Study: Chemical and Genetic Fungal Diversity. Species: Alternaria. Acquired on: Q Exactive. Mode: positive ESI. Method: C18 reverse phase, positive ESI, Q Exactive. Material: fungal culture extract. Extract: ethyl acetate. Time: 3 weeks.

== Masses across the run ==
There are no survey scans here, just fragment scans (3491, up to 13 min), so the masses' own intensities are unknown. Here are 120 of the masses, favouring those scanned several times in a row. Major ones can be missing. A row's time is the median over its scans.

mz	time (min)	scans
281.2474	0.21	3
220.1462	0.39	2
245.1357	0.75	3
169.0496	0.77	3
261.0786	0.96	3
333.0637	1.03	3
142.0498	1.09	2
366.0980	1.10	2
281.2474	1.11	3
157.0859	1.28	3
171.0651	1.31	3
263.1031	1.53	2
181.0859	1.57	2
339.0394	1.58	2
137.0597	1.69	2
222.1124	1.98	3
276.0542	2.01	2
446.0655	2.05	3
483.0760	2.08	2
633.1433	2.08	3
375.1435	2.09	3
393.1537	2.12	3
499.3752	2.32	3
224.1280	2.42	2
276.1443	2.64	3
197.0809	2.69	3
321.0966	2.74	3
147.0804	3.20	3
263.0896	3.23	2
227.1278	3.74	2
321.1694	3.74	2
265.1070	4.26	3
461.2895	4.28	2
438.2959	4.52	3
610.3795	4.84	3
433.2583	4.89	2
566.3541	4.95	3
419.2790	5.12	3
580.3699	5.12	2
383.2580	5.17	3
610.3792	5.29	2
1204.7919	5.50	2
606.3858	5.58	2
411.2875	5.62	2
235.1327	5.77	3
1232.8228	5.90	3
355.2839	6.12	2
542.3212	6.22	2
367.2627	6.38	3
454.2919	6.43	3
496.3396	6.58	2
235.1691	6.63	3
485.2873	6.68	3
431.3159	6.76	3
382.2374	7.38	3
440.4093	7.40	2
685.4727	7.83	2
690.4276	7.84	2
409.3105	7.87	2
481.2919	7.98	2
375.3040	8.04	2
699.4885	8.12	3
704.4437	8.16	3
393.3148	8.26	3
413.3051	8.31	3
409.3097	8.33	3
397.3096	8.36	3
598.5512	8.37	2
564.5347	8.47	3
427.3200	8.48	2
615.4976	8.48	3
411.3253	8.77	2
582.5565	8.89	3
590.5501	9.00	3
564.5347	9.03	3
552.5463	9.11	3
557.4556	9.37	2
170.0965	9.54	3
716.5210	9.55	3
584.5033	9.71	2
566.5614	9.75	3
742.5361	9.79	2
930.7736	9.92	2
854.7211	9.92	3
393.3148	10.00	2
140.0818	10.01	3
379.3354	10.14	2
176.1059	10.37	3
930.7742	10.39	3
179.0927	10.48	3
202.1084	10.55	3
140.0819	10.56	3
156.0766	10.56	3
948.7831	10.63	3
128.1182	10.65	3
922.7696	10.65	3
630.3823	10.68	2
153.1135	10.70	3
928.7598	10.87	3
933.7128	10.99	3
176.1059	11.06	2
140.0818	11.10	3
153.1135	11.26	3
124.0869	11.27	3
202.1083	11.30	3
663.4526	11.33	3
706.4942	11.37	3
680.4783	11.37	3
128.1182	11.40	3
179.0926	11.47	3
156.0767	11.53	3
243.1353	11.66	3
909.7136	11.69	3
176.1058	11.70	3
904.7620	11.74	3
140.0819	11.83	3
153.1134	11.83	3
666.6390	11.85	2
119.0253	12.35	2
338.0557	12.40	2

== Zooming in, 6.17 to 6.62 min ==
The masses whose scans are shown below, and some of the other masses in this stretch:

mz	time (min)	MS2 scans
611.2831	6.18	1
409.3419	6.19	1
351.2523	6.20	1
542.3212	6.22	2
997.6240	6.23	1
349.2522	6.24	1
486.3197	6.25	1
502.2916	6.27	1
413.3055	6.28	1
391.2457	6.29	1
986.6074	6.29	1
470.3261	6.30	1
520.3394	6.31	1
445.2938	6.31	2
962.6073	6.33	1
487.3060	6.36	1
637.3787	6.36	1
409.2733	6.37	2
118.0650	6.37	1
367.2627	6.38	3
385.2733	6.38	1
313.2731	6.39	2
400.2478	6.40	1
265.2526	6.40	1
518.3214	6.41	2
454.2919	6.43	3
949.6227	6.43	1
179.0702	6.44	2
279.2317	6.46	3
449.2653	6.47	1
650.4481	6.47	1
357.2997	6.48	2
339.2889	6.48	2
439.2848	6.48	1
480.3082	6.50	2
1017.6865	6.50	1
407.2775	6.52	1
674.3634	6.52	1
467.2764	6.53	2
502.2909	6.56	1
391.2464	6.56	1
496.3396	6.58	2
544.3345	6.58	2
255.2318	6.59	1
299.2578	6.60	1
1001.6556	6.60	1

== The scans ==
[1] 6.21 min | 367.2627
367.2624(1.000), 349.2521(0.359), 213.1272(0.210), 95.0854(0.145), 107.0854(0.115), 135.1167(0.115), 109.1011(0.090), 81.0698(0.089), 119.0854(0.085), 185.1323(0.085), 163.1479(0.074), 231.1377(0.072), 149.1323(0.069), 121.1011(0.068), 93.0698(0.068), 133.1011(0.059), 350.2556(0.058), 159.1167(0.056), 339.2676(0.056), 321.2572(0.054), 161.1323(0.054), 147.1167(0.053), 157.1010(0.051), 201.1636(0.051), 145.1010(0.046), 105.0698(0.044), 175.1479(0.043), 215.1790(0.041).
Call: Composition C25H35O2+; not identified further.
Fragment ions: 81.0698 = C6H9+; 93.0698 = C7H9+; 95.0854 = C7H11+; 105.0698 = C8H9+; 107.0854 = C8H11+; 109.1011 = C8H13+; 119.0854 = C9H11+; 121.1011 = C9H13+; 133.1011 = C10H13+; 135.1167 = C10H15+; 145.1010 = C11H13+; 147.1167 = C11H15+; 149.1323 = C11H17+; 157.1010 = C12H13+; 159.1167 = C12H15+; 161.1323 = C12H17+; 163.1479 = C12H19+; 175.1479 = C13H19+; 185.1323 = C14H17+; 201.1636 = C15H21+; 213.1272 = C15H17O+; 215.1790 = C16H23+; 231.1377 = C15H19O2+; 321.2572 = C24H33+; 339.2676 = C24H35O+; 349.2521 = C25H33O+; 367.2624 = C25H35O2+ precursor

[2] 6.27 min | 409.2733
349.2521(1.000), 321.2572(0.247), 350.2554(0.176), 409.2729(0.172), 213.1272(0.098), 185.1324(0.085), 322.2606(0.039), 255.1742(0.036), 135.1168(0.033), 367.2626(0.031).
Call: Composition C27H37O3+; not identified further.
Fragment ions: 185.1324 = C14H17+; 213.1272 = C15H17O+; 321.2572 = C24H33+; 349.2521 = C25H33O+; 409.2729 = C27H37O3+ precursor

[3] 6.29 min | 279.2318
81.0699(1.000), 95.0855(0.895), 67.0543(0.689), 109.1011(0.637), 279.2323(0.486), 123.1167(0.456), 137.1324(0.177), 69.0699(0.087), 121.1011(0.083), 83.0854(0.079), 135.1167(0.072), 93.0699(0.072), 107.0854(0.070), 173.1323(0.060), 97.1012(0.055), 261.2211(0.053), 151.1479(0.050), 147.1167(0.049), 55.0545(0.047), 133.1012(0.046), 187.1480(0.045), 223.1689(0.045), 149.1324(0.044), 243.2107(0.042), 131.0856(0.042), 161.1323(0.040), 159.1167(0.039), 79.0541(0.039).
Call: Composition C18H31O2+; not identified further. Possibly formed in the source.
Fragment ions: 55.0545 = C4H7+; 67.0543 = C5H7+; 69.0699 = C5H9+; 81.0699 = C6H9+; 83.0854 = C6H11+; 93.0699 = C7H9+; 95.0855 = C7H11+; 97.1012 = C7H13+; 107.0854 = C8H11+; 109.1011 = C8H13+; 121.1011 = C9H13+; 123.1167 = C9H15+; 131.0856 = C10H11+; 133.1012 = C10H13+; 135.1167 = C10H15+; 137.1324 = C10H17+; 147.1167 = C11H15+; 149.1324 = C11H17+; 151.1479 = C11H19+; 223.1689 = C14H23O2+; 243.2107 = C18H27+; 261.2211 = C18H29O+; 279.2323 = C18H31O2+ precursor

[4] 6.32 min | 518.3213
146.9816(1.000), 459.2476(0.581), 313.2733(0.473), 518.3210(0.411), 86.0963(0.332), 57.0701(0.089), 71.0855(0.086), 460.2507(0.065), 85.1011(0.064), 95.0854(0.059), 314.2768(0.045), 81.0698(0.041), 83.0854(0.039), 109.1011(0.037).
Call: Composition C24H50NNaO7P+; not identified further.
Fragment ions: 57.0701 = C4H9+; 71.0855 = C5H11+; 81.0698 = C6H9+; 85.1011 = C6H13+; 86.0963 = C5H12N+; 95.0854 = C7H11+; 146.9816 = C2H5NaO4P+; 313.2733 = C19H37O3+; 459.2476 = C21H41NaO7P+; 518.3210 = C24H50NNaO7P+ precursor

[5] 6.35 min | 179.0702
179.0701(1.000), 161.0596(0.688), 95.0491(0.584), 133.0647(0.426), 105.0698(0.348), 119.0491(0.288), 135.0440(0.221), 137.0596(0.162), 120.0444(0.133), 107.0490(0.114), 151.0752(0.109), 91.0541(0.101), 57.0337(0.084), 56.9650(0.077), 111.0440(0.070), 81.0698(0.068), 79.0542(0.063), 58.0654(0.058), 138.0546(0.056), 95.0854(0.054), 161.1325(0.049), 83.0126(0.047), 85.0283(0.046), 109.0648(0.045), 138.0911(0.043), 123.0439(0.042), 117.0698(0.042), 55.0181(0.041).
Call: Ion C10H11O3+, likely [M+H]+ of C10H10O3; structure open.
Fragment ions: 55.0181 = C3H3O+; 57.0337 = C3H5O+; 79.0542 = C6H7+; 81.0698 = C6H9+; 83.0126 = C4H3O2+; 85.0283 = C4H5O2+; 91.0541 = C7H7+; 95.0491 = C6H7O+; 95.0854 = C7H11+; 105.0698 = C8H9+; 107.0490 = C7H7O+; 109.0648 = C7H9O+; 111.0440 = C6H7O2+; 117.0698 = C9H9+; 119.0491 = C8H7O+; 123.0439 = C7H7O2+; 133.0647 = C9H9O+; 135.0440 = C8H7O2+; 137.0596 = C8H9O2+; 151.0752 = C9H11O2+; 161.0596 = C10H9O2+; 179.0701 = C10H11O3+ precursor

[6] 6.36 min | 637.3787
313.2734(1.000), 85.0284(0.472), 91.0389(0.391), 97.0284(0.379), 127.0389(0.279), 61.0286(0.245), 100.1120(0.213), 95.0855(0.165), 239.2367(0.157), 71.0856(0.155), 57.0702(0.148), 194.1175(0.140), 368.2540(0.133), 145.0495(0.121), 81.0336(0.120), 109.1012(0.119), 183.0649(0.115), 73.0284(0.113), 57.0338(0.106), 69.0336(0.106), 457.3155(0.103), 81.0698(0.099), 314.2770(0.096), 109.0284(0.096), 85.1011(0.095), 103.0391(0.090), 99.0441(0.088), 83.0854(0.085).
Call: Ion formula probably C31H57O13+.
Fragment ions: 57.0338 = C3H5O+; 57.0702 = C4H9+; 61.0286 = C2H5O2+; 69.0336 = C4H5O+; 71.0856 = C5H11+; 73.0284 = C3H5O2+; 81.0336 = C5H5O+; 81.0698 = C6H9+; 83.0854 = C6H11+; 85.0284 = C4H5O2+; 85.1011 = C6H13+; 91.0389 = C3H7O3+; 95.0855 = C7H11+; 97.0284 = C5H5O2+; 99.0441 = C5H7O2+; 103.0391 = C4H7O3+; 109.0284 = C6H5O2+; 109.1012 = C8H13+; 127.0389 = C6H7O3+; 145.0495 = C6H9O4+; 183.0649 = C9H11O4+; 239.2367 = C16H31O+; 313.2734 = C19H37O3+; 457.3155 = C25H45O7+

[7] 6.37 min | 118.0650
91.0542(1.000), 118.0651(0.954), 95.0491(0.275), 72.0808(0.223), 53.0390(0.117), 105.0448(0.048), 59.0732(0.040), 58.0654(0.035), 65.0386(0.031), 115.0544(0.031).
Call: Composition C8H8N+; not identified further.
Fragment ions: 53.0390 = C4H5+; 91.0542 = C7H7+

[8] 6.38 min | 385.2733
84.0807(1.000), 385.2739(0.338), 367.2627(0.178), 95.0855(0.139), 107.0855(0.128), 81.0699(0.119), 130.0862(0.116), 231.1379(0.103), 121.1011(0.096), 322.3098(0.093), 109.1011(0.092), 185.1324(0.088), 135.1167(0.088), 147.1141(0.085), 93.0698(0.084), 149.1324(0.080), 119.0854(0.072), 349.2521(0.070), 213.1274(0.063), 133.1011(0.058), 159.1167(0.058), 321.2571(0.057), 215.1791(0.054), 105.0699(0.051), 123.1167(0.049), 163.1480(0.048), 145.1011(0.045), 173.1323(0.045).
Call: Neutral losses: H2O to 367.2627. By mass alone: 159.1167 C12H15+, 149.1324 C11H17+, 135.1167 C10H15+, 133.1011 C10H13+, 130.0862 C6H12NO2+, 121.1011 C9H13+, 119.0854 C9H11+, 109.1011 C8H13+, 107.0855 C8H11+, 105.0699 C8H9+, 95.0855 C7H11+, 93.0698 C7H9+, 84.0807 C5H10N+, 81.0699 C6H9+. Possible markers: 84.0807 (lysine or pipecolate immonium).

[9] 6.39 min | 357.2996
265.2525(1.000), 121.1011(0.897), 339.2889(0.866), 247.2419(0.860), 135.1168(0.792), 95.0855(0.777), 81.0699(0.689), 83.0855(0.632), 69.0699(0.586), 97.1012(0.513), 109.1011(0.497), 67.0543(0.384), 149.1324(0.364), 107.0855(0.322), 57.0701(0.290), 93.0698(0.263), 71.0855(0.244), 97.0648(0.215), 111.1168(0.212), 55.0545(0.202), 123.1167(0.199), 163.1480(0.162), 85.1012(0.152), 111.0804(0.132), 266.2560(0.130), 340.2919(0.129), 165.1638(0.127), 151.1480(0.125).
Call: MG 18:1, C21H40O4, [M+H]+ (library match).
Fragment ions: 55.0545 = C4H7+; 57.0701 = C4H9+; 67.0543 = C5H7+; 69.0699 = C5H9+; 71.0855 = C5H11+; 81.0699 = C6H9+; 83.0855 = C6H11+; 85.1012 = C6H13+; 93.0698 = C7H9+; 95.0855 = C7H11+; 97.0648 = C6H9O+; 97.1012 = C7H13+; 107.0855 = C8H11+; 109.1011 = C8H13+; 111.0804 = C7H11O+; 111.1168 = C8H15+; 121.1011 = C9H13+; 123.1167 = C9H15+; 135.1168 = C10H15+; 149.1324 = C11H17+; 151.1480 = C11H19+; 163.1480 = C12H19+; 165.1638 = C12H21+; 247.2419 = C18H31+; 265.2525 = C18H33O+; 339.2889 = C21H39O3+

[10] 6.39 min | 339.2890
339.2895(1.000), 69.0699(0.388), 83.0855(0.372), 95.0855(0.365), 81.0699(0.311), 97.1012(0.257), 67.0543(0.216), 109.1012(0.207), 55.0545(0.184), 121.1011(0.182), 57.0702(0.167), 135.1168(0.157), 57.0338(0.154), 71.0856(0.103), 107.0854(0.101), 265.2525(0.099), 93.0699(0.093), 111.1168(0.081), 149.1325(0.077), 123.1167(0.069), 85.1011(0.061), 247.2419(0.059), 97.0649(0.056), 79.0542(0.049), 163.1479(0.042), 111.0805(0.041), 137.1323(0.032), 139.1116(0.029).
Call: Appears at about the same time as scan 9, and the two masses fit one molecule, C21H40O4, as [M+H]+ there and [M+H-H2O]+ here. The ion is then C21H39O3+.
Fragment ions: 55.0545 = C4H7+; 57.0338 = C3H5O+; 57.0702 = C4H9+; 67.0543 = C5H7+; 69.0699 = C5H9+; 71.0856 = C5H11+; 79.0542 = C6H7+; 81.0699 = C6H9+; 83.0855 = C6H11+; 85.1011 = C6H13+; 93.0699 = C7H9+; 95.0855 = C7H11+; 97.0649 = C6H9O+; 97.1012 = C7H13+; 107.0854 = C8H11+; 109.1012 = C8H13+; 111.0805 = C7H11O+; 111.1168 = C8H15+; 121.1011 = C9H13+; 123.1167 = C9H15+; 135.1168 = C10H15+; 137.1323 = C10H17+; 139.1116 = C9H15O+; 149.1325 = C11H17+; 163.1479 = C12H19+; 247.2419 = C18H31+; 265.2525 = C18H33O+; 339.2895 = C21H39O3+ precursor

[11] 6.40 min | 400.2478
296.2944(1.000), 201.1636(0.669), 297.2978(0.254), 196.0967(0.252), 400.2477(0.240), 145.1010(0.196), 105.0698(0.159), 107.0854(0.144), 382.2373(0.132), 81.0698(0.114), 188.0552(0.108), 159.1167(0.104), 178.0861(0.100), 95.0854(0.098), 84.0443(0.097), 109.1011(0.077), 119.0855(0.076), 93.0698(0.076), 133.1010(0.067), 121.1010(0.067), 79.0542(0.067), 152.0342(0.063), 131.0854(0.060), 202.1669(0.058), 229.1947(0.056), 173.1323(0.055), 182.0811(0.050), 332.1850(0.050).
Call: Ion C24H34NO4+, likely [M+H]+ of C24H33NO4; structure open.
Ranked candidates for C24H33NO4 [M+H]+: CC=CC=CC1C=CC2CC(C)CCC2C1(C)C(=O)C1C(=O)NC(C(C)O)C1=O: 26%; CC=CC=CC1C=CC2CC(C)CCC2C1(C)C(O)=C1C(=O)C(CO)N(C)C1=O: 16%; something else: 58%
Fragment ions: 79.0542 = C6H7+; 81.0698 = C6H9+; 84.0443 = C4H6NO+; 93.0698 = C7H9+; 95.0854 = C7H11+; 105.0698 = C8H9+; 107.0854 = C8H11+; 109.1011 = C8H13+; 119.0855 = C9H11+; 121.1010 = C9H13+; 131.0854 = C10H11+; 133.1010 = C10H13+; 145.1010 = C11H13+; 152.0342 = C7H6NO3+; 159.1167 = C12H15+; 173.1323 = C13H17+; 178.0861 = C10H12NO2+; 182.0811 = C9H12NO3+; 196.0967 = C10H14NO3+; 201.1636 = C15H21+; 229.1947 = C17H25+; 332.1850 = C19H26NO4+; 382.2373 = C24H32NO3+; 400.2477 = C24H34NO4+ precursor

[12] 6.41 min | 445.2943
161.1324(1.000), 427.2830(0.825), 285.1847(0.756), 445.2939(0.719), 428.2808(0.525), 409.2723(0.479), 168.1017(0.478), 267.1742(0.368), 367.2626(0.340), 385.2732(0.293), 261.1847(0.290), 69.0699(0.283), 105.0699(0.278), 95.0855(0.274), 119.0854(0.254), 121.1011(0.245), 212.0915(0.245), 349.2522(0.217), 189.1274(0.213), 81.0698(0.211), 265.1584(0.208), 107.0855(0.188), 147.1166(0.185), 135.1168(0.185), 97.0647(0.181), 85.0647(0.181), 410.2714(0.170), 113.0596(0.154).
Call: Composition C27H41O5+; not identified further.
Fragment ions: 69.0699 = C5H9+; 81.0698 = C6H9+; 85.0647 = C5H9O+; 95.0855 = C7H11+; 97.0647 = C6H9O+; 105.0699 = C8H9+; 107.0855 = C8H11+; 113.0596 = C6H9O2+; 119.0854 = C9H11+; 121.1011 = C9H13+; 135.1168 = C10H15+; 147.1166 = C11H15+; 161.1324 = C12H17+; 189.1274 = C13H17O+; 261.1847 = C17H25O2+; 267.1742 = C19H23O+; 285.1847 = C19H25O2+; 349.2522 = C25H33O+; 367.2626 = C25H35O2+; 385.2732 = C25H37O3+; 409.2723 = C27H37O3+; 427.2830 = C27H39O4+; 445.2939 = C27H41O5+ precursor

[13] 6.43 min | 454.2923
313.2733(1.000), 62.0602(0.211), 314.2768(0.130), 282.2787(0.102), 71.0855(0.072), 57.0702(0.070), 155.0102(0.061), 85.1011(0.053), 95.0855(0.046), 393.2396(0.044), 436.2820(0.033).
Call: LPE 16:0, C21H44NO7P, [M+H]+; lysophosphatidylethanolamine by its class-specific fragments.
Fragment ions: 57.0702 = C4H9+; 62.0602 = C2H8NO+; 71.0855 = C5H11+; 85.1011 = C6H13+; 95.0855 = C7H11+; 155.0102 = C3H8O5P+; 282.2787 = C18H36NO+; 313.2733 = C19H37O3+; 393.2396 = C19H38O6P+

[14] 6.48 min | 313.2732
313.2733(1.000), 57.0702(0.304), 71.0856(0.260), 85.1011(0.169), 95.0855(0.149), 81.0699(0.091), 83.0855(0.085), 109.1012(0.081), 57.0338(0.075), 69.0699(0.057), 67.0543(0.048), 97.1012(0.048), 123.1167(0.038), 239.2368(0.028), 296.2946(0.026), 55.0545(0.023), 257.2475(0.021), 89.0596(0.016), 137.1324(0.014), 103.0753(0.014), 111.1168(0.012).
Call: Composition C19H37O3+; not identified further.
Fragment ions: 55.0545 = C4H7+; 57.0338 = C3H5O+; 57.0702 = C4H9+; 67.0543 = C5H7+; 69.0699 = C5H9+; 71.0856 = C5H11+; 81.0699 = C6H9+; 83.0855 = C6H11+; 85.1011 = C6H13+; 95.0855 = C7H11+; 97.1012 = C7H13+; 103.0753 = C5H11O2+; 109.1012 = C8H13+; 123.1167 = C9H15+; 137.1324 = C10H17+; 239.2368 = C16H31O+; 257.2475 = C16H33O2+; 313.2733 = C19H37O3+ precursor

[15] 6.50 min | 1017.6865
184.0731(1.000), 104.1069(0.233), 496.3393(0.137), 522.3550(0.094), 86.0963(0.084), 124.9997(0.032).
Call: By mass alone: 104.1069 C5H14NO+, 86.0963 C5H12N+. Possible markers: 104.1069 (choline).

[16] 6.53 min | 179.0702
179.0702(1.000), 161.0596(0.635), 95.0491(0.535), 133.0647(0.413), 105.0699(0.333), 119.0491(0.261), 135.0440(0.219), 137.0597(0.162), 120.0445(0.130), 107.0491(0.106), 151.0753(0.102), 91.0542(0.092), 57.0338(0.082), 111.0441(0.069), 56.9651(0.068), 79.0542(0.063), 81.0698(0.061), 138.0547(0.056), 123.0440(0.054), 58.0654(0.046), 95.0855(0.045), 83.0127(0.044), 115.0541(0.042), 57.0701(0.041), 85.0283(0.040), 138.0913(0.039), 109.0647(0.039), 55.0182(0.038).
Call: Composition C10H11O3+; not identified further. Possibly formed in the source.
Fragment ions: 55.0182 = C3H3O+; 57.0338 = C3H5O+; 79.0542 = C6H7+; 81.0698 = C6H9+; 83.0127 = C4H3O2+; 85.0283 = C4H5O2+; 91.0542 = C7H7+; 95.0491 = C6H7O+; 95.0855 = C7H11+; 105.0699 = C8H9+; 107.0491 = C7H7O+; 109.0647 = C7H9O+; 111.0441 = C6H7O2+; 115.0541 = C9H7+; 119.0491 = C8H7O+; 123.0440 = C7H7O2+; 133.0647 = C9H9O+; 135.0440 = C8H7O2+; 137.0597 = C8H9O2+; 151.0753 = C9H11O2+; 161.0596 = C10H9O2+; 179.0702 = C10H11O3+ precursor

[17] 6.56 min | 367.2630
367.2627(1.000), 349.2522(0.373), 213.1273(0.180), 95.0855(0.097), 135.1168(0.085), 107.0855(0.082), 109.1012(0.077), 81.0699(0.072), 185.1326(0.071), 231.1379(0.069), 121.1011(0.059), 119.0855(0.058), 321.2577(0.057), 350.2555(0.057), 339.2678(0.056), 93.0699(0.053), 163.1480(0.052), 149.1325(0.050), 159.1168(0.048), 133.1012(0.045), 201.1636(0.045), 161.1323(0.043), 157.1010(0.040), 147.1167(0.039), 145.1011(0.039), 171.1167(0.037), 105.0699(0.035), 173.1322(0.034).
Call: Composition C25H35O2+; not identified further.
Fragment ions: 81.0699 = C6H9+; 93.0699 = C7H9+; 95.0855 = C7H11+; 105.0699 = C8H9+; 107.0855 = C8H11+; 109.1012 = C8H13+; 119.0855 = C9H11+; 121.1011 = C9H13+; 133.1012 = C10H13+; 135.1168 = C10H15+; 145.1011 = C11H13+; 147.1167 = C11H15+; 149.1325 = C11H17+; 157.1010 = C12H13+; 159.1168 = C12H15+; 161.1323 = C12H17+; 163.1480 = C12H19+; 171.1167 = C13H15+; 173.1322 = C13H17+; 185.1326 = C14H17+; 201.1636 = C15H21+; 213.1273 = C15H17O+; 231.1379 = C15H19O2+; 321.2577 = C24H33+; 339.2678 = C24H35O+; 349.2522 = C25H33O+; 367.2627 = C25H35O2+ precursor

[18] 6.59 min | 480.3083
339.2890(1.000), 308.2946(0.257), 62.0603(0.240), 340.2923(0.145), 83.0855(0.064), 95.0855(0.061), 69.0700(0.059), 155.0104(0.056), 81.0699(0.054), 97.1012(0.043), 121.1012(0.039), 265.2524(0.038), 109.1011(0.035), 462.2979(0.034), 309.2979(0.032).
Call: lysophosphatidylethanolamine; LPE 18:1; C23H46NO7P; [M+H]+.
Fragment ions: 62.0603 = C2H8NO+; 69.0700 = C5H9+; 81.0699 = C6H9+; 83.0855 = C6H11+; 95.0855 = C7H11+; 97.1012 = C7H13+; 155.0104 = C3H8O5P+; 308.2946 = C20H38NO+; 339.2890 = C21H39O3+

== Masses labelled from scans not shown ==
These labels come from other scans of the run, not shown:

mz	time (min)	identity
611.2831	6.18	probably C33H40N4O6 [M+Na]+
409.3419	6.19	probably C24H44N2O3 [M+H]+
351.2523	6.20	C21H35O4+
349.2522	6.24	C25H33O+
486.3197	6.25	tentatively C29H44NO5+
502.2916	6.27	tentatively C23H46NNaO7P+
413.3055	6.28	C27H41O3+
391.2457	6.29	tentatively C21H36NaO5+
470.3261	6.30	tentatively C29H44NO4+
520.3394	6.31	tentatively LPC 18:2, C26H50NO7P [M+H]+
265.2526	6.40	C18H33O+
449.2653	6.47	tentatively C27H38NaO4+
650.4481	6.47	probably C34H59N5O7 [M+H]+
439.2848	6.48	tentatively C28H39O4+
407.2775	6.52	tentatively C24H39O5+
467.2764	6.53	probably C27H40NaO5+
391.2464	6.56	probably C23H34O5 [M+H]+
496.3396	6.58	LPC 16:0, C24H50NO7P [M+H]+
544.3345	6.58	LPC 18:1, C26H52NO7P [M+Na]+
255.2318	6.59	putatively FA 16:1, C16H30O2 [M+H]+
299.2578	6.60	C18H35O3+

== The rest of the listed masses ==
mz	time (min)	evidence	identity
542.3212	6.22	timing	probably [M+Na]+ of the molecule that gives 520.3394 (tentatively LPC 18:2)
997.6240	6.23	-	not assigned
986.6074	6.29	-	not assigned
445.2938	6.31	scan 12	C27H41O5+
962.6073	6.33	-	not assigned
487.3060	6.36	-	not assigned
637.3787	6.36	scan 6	tentatively C31H57O13+
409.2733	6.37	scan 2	C27H37O3+
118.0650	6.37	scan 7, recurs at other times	C8H8N+ (perhaps background, or a peak's tail)
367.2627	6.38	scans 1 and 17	C25H35O2+
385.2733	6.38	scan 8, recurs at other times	not assigned (perhaps background, or a peak's tail)
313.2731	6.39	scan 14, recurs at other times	C19H37O3+ (perhaps background, or a peak's tail)
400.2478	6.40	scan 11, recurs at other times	probably C24H33NO4 [M+H]+ (perhaps background, or a peak's tail)
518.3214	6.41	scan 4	C24H50NNaO7P+
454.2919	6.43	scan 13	LPE 16:0, C21H44NO7P [M+H]+
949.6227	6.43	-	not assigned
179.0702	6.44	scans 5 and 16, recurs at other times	probably C10H10O3 [M+H]+ (perhaps background, or a peak's tail)
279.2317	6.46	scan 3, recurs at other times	C18H31O2+ (perhaps background, or a peak's tail)
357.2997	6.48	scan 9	putatively MG 18:1, C21H40O4 [M+H]+
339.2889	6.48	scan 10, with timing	probably [M+H-H2O]+ of the molecule that gives 357.2997 (putatively MG 18:1)
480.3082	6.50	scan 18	LPE 18:1, C23H46NO7P [M+H]+
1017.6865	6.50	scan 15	not assigned
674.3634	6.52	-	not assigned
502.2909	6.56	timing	probably [M+Na]+ of the molecule that gives 480.3082 (LPE 18:1)
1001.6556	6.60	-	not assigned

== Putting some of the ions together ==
- At 6.31 min, 2 masses probably come from one molecule, tentatively LPC 18:2 (C26H50NO7P): 520.3394 [M+H]+ and 542.3212 [M+Na]+.
- At 6.48 min, 2 masses probably come from one molecule, putatively MG 18:1 (C21H40O4): 357.2997 [M+H]+ and 339.2889 [M+H-H2O]+.
- At 6.50 min, 2 masses probably come from one molecule, LPE 18:1 (C23H46NO7P): 480.3082 [M+H]+ and 502.2909 [M+Na]+.